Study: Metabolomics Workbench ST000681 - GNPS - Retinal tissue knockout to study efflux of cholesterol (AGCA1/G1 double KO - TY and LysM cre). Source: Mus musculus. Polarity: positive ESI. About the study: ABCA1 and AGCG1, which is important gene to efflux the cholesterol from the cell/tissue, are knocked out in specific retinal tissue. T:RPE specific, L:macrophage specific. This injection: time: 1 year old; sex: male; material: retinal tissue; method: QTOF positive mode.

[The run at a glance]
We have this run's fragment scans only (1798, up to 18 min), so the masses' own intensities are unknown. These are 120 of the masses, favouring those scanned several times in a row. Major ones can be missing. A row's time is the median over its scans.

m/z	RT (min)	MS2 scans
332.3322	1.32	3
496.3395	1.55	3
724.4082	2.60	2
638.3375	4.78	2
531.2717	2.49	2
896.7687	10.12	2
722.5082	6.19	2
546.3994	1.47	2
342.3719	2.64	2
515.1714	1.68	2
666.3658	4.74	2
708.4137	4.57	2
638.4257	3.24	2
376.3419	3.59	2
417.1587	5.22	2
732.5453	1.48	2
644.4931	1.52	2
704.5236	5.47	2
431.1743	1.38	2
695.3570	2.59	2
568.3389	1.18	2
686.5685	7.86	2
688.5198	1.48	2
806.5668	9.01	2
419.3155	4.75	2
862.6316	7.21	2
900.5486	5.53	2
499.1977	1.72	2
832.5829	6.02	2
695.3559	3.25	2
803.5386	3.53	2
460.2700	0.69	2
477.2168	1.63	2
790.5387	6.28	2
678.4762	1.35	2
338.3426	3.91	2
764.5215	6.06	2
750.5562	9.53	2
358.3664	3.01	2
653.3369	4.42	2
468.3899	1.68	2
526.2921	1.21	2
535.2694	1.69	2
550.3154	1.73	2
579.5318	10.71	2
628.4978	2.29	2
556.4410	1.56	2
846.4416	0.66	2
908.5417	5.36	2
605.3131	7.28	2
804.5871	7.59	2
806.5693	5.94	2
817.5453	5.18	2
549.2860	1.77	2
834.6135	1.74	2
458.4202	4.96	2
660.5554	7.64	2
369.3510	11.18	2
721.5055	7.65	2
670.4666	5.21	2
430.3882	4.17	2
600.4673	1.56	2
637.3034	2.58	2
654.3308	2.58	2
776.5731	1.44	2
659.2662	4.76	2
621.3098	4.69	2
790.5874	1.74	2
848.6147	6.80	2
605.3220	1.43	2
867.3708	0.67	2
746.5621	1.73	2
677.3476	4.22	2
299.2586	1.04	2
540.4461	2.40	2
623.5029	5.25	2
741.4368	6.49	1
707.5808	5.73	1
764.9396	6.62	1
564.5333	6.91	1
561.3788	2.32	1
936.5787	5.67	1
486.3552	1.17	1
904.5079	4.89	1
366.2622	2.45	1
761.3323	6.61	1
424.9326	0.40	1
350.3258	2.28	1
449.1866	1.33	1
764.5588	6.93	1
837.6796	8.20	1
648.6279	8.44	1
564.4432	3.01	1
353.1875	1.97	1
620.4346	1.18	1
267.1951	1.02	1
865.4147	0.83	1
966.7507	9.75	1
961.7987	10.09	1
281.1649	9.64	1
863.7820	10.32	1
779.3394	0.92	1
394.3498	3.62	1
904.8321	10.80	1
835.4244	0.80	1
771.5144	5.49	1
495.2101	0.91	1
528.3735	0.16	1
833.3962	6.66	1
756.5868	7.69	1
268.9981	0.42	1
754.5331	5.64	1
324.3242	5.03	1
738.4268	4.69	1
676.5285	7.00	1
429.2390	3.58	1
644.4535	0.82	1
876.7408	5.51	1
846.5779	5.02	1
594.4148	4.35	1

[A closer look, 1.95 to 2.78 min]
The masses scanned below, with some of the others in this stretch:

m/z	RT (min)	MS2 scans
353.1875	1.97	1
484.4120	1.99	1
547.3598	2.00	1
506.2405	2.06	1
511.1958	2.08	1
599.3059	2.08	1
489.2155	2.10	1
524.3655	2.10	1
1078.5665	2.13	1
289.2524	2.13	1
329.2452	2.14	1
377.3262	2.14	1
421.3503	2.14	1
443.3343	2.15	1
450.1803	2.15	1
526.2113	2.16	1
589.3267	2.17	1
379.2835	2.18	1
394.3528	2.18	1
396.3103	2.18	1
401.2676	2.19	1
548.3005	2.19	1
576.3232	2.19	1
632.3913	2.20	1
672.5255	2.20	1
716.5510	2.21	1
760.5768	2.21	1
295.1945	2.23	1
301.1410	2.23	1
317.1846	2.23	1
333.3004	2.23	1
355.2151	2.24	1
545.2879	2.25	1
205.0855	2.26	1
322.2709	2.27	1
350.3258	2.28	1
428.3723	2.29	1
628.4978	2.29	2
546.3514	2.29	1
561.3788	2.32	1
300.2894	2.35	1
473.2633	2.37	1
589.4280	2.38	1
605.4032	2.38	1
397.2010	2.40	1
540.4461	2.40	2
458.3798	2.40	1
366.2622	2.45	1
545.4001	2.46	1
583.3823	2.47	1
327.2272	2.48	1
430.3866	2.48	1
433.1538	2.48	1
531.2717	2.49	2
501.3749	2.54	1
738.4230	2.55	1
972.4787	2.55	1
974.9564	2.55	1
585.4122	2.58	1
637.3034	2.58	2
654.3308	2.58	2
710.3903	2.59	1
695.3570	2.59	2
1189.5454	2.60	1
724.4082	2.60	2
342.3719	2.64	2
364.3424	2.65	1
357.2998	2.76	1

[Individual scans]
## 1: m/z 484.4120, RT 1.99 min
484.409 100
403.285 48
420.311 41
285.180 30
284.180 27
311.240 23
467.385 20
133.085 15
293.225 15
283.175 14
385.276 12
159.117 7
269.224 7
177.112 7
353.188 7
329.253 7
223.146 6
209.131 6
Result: Neutral losses: NH3 to 467.385. Small ions: 159.117 C12H15+. No formula scored well. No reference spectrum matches.

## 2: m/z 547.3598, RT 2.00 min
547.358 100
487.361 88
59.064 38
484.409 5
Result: Composition C27H56KO8+; not identified further. This ion alone may not settle the call.

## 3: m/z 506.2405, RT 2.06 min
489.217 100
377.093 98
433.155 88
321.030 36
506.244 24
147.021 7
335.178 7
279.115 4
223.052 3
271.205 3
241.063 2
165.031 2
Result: C23H42NO7P2+; most likely C23H38O7P2 as [M+NH4]+. No structure assigned. Estimated probability 0.81.
Structure candidates for C23H38O7P2 [M+NH4]+, most likely first:
- CC(C)(C)c1cc(C(C)(C)C)c(OP2OCC3(CO2)COP(=O)(O)OC3)c(C(C)(C)C)c1 (in silico): 0.18
- other: 0.82
Peaks:
- 147.021 C5H8O3P+
- 321.030 C11H15O7P2+
- 377.093 C15H23O7P2+
- 433.155 C19H31O7P2+ (loss of C4H11N)
- 489.217 C23H39O7P2+ (loss of NH3)
- 506.244 precursor

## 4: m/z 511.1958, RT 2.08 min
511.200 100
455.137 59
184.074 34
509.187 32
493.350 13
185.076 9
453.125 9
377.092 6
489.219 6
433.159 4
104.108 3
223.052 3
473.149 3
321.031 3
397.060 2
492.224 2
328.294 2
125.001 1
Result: Appears at about the same time as scan 3, and the two masses fit one molecule, C23H38O7P2, as [M+NH4]+ there and [M+Na]+ here. From this scan alone: Neutral losses: C4H8 to 455.137. Small ions: 104.108 C5H14NO+. No formula scored well. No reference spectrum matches.

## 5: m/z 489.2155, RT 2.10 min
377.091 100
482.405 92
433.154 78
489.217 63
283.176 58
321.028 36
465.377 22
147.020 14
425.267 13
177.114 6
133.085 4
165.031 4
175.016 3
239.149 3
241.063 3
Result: Appears at about the same time as scan 3, and together they fit one molecule, C23H38O7P2, as [M+NH4]+ there and [M+H]+ here. The ion is then C23H39O7P2+.
Peaks:
- 133.085 C6H13O3+
- 147.020 C5H8O3P+
- 165.031 C5H10O4P+
- 177.114 C8H17O4+
- 321.028 C11H15O7P2+
- 377.091 C15H23O7P2+
- 433.154 C19H31O7P2+ (loss of C4H8)
- 489.217 precursor

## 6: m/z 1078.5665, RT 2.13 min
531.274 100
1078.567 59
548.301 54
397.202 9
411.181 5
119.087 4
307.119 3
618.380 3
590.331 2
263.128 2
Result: Tentative composition C66H80NO12+. This ion alone may not settle the call. Much of the strong signal is not assigned to this ion.

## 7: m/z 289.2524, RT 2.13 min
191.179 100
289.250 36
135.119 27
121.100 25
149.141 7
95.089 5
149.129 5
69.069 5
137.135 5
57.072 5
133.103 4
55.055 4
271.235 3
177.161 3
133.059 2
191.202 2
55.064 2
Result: Ranked ion formulas (unconfirmed): C20H33O+ 0.42. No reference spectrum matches.

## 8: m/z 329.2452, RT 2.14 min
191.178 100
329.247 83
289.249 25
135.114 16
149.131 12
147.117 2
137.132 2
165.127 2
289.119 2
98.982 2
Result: Tentative composition C20H34NaO2+. Estimated probability 0.57.

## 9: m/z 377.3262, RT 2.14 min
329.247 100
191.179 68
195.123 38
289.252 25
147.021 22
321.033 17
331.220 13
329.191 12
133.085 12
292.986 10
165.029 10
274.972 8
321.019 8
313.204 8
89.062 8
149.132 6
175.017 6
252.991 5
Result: Composition C21H45O5+; not identified further. A better scan would help confirm this.

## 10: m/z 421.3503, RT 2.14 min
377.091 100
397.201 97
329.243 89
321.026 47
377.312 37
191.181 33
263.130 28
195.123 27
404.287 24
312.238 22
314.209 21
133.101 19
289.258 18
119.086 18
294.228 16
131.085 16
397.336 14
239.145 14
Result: Tentative composition C23H49O6+. This ion alone may not settle the call. Much of the strong signal is not assigned to this ion.

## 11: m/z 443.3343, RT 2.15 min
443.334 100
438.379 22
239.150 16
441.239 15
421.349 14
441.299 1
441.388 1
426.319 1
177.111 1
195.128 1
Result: Composition C23H48NaO6+; not identified further. This ion alone may not settle the call.

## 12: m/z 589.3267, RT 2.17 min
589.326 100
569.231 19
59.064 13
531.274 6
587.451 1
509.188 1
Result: Tentative composition C35H45N2O6+. This ion alone may not settle the call.

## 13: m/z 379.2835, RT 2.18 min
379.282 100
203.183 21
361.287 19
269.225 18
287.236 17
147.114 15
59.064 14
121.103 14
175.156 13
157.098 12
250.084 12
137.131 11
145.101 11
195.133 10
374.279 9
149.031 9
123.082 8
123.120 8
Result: Tentative composition C23H39O4+.

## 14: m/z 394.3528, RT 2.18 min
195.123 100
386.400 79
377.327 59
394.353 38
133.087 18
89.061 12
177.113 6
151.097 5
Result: Tentatively 2-[2-[2-(2-tridecoxyethoxy)ethoxy]ethoxy]ethanol, CCCCCCCCCCCCCOCCOCCOCCOCCO or a related isomer (C21H44O5, [M+NH4]+). Estimated probability 0.51.
Structure candidates for C21H44O5 [M+NH4]+, most likely first:
- 2-[2-[2-(2-tridecoxyethoxy)ethoxy]ethoxy]ethanol, CCCCCCCCCCCCCOCCOCCOCCOCCO: 0.41
- other: 0.59
Peaks:
- 151.097 C6H15O4+
- 195.123 C8H19O5+
- 377.327 C21H45O5+ (loss of NH3)
- 394.353 precursor

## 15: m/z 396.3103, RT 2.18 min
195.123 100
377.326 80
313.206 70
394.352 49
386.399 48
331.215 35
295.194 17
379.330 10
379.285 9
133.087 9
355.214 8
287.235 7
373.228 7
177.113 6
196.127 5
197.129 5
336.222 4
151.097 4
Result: Tentative composition C23H42NO4+. This ion alone may not settle the call. Much of the strong signal is not assigned to this ion.

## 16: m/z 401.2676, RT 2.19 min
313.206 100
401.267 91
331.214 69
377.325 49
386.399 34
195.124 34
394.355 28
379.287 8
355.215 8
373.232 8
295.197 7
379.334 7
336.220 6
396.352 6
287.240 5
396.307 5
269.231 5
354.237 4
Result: Tentative composition C23H38NaO4+. This ion alone may not settle the call. Much of the strong signal is not assigned to this ion.

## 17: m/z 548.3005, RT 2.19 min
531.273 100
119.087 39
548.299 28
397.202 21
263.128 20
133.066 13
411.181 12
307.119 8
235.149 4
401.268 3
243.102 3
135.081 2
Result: C33H42NO6+; most likely C33H38O6 as [M+NH4]+. No structure assigned. Estimated probability 0.90.
Peaks:
- 119.087 C9H11+
- 133.066 C9H9O+
- 235.149 C18H19+
- 263.128 C15H19O4+
- 307.119 C16H19O6+
- 397.202 C24H29O5+
- 411.181 C24H27O6+
- 531.273 C33H39O6+ (loss of NH3)
- 548.299 precursor

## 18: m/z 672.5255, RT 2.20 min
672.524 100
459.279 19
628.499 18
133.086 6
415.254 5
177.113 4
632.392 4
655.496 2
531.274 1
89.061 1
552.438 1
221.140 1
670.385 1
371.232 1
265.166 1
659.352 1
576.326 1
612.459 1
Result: Tentative composition C34H74NO11+. Estimated probability 0.57.
Structure candidates for C34H70O11 [M+NH4]+, most likely first:
- CCCCCCCCCCCCCCOCCOCCOCCOCCOCCOCCOCCOCCOCCOCCO: 0.49
- other: 0.51
Peaks:
- 133.086 C6H13O3+
- 177.113 C8H17O4+
- 221.140 C10H21O5+
- 265.166 C12H25O6+
- 415.254 C18H39O10+
- 459.279 C20H43O11+
- 655.496 C34H71O11+ (loss of NH3)
- 672.524 precursor

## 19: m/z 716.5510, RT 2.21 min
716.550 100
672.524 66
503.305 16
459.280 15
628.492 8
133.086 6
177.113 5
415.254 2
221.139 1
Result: Tentative composition C36H78NO12+.

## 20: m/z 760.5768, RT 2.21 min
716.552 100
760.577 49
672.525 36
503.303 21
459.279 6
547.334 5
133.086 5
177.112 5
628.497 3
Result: Tentative composition C38H82NO13+. A better scan would help confirm this.

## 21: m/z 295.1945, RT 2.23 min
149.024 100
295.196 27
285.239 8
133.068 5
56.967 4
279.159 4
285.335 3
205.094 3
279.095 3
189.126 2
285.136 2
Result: Ranked ion formulas (unconfirmed): C14H31O4S+ 0.17. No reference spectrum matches.

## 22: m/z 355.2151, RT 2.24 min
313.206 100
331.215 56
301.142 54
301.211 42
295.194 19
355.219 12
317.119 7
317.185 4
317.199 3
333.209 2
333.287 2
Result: Neutral losses: C2H2O to 313.206, C2H4O2 to 295.194. No formula scored well. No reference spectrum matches.

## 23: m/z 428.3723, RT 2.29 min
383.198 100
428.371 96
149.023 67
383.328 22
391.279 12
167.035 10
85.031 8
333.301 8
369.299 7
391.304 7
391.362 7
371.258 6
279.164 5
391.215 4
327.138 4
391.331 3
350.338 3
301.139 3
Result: Tentative composition C25H50NO4+.

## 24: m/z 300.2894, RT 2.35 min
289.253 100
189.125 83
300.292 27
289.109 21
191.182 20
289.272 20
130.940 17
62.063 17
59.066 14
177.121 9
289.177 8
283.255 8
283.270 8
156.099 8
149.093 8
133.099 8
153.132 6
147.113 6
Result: Tentative composition C18H38NO2+. Much of the strong signal is not assigned to this ion.

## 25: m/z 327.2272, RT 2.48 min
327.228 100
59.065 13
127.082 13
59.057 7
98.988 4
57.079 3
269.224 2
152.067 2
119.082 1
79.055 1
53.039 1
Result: Small ions: 79.055 C6H7+, 53.039 C4H5+. No formula scored well. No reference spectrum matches.

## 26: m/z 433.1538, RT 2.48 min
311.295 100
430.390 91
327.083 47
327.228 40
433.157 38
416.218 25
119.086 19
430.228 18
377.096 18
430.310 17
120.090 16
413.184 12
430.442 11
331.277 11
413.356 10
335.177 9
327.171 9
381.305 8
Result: Small ions: 119.086 C9H11+. No formula scored well. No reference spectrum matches.

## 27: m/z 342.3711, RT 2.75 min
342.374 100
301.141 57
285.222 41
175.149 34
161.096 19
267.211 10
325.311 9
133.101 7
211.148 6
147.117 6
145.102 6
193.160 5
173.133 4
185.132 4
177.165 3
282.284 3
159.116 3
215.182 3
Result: Small ions: 133.101 C10H13+. No formula scored well. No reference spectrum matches.

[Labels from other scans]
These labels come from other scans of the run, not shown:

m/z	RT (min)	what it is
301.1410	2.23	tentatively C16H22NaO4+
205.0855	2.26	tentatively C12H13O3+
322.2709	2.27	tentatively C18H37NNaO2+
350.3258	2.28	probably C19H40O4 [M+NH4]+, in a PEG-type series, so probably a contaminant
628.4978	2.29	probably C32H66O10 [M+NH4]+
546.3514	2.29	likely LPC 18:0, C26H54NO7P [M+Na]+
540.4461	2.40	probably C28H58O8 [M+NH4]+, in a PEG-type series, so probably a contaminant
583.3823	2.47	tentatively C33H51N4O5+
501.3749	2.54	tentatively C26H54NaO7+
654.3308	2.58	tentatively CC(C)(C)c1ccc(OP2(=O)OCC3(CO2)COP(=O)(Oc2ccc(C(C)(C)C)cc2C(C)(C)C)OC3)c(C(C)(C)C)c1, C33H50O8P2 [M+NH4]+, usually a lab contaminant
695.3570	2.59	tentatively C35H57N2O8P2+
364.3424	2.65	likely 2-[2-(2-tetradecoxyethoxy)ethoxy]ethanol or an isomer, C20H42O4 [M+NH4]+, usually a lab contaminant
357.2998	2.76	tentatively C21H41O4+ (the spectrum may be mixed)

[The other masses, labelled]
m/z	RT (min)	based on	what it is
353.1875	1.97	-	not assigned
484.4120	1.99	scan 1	not assigned
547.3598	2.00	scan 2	probably C27H56KO8+
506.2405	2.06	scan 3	probably C23H38O7P2 [M+NH4]+
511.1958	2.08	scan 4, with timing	probably [M+Na]+ of the molecule that gives 506.2405 (C23H38O7P2)
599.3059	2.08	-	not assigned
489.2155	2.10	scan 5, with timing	probably [M+H]+ of the molecule that gives 506.2405 (C23H38O7P2)
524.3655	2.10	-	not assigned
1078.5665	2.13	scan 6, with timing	probably [2M+NH4]+ of the molecule that gives 548.3005 (C33H38O6)
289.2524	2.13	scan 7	not assigned
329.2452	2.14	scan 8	tentatively C20H34NaO2+
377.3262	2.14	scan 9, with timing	probably [M+H]+ of the molecule that gives 394.3528 (C21H44O5), usually a lab contaminant
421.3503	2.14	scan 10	tentatively C23H49O6+ (the spectrum may be mixed)
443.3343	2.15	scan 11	probably C23H48NaO6+
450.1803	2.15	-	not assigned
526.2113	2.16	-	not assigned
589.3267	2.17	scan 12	tentatively C35H45N2O6+
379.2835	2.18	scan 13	tentatively C23H39O4+
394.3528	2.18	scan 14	tentatively 2-[2-[2-(2-tridecoxyethoxy)ethoxy]ethoxy]ethanol or an isomer, C21H44O5 [M+NH4]+, usually a lab contaminant
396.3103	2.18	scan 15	tentatively C23H42NO4+ (the spectrum may be mixed)
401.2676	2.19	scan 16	tentatively C23H38NaO4+ (the spectrum may be mixed)
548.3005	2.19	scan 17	probably C33H38O6 [M+NH4]+
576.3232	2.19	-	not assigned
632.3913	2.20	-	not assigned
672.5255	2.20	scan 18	tentatively C34H74NO11+
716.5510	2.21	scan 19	tentatively C36H78NO12+
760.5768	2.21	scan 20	tentatively C38H82NO13+
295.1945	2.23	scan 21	not assigned
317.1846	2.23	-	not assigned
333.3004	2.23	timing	probably [M+H]+ of the molecule that gives 350.3258 (C19H40O4), in a PEG-type series, so probably a contaminant
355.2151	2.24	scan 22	not assigned
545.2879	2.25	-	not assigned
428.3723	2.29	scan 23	tentatively C25H50NO4+
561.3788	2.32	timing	probably [M+K]+ of the molecule that gives 540.4461 (C28H58O8), in a PEG-type series, so probably a contaminant
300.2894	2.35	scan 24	tentatively C18H38NO2+ (the spectrum may be mixed)
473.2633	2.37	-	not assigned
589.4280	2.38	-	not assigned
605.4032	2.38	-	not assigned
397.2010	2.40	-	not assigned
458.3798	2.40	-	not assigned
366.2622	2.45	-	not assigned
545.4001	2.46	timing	probably [M+Na]+ of the molecule that gives 540.4461 (C28H58O8), in a PEG-type series, so probably a contaminant
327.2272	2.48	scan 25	not assigned
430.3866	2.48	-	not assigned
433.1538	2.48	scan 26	not assigned
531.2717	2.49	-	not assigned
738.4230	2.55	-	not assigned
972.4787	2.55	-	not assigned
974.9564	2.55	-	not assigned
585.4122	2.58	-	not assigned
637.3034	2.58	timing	probably [M+H]+ of the molecule that gives 654.3308 (C33H50O8P2), usually a lab contaminant
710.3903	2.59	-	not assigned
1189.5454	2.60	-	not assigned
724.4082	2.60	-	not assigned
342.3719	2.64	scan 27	not assigned

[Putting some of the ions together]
- At 2.06 min, 3 masses probably come from one molecule, C23H38O7P2: 506.2405 [M+NH4]+, 489.2155 [M+H]+ and 511.1958 [M+Na]+.
- At 2.18 min, 2 masses probably come from one molecule, tentatively 2-[2-[2-(2-tridecoxyethoxy)ethoxy]ethoxy]ethanol or an isomer (C21H44O5), usually a lab contaminant: 394.3528 [M+NH4]+ and 377.3262 [M+H]+.
- At 2.19 min, 2 masses probably come from one molecule, C33H38O6: 548.3005 [M+NH4]+ and 1078.5665 [2M+NH4]+.
- At 2.28 min, 2 masses probably come from one molecule, C19H40O4, in a PEG-type series, so probably a contaminant: 350.3258 [M+NH4]+ and 333.3004 [M+H]+.
- At 2.40 min, 3 masses probably come from one molecule, C28H58O8, in a PEG-type series, so probably a contaminant: 540.4461 [M+NH4]+, 545.4001 [M+Na]+ and 561.3788 [M+K]+.
- At 2.58 min, 2 masses probably come from one molecule, tentatively CC(C)(C)c1ccc(OP2(=O)OCC3(CO2)COP(=O)(Oc2ccc(C(C)(C)C)cc2C(C)(C)C)OC3)c(C(C)(C)C)c1 (C33H50O8P2), usually a lab contaminant: 654.3308 [M+NH4]+ and 637.3034 [M+H]+.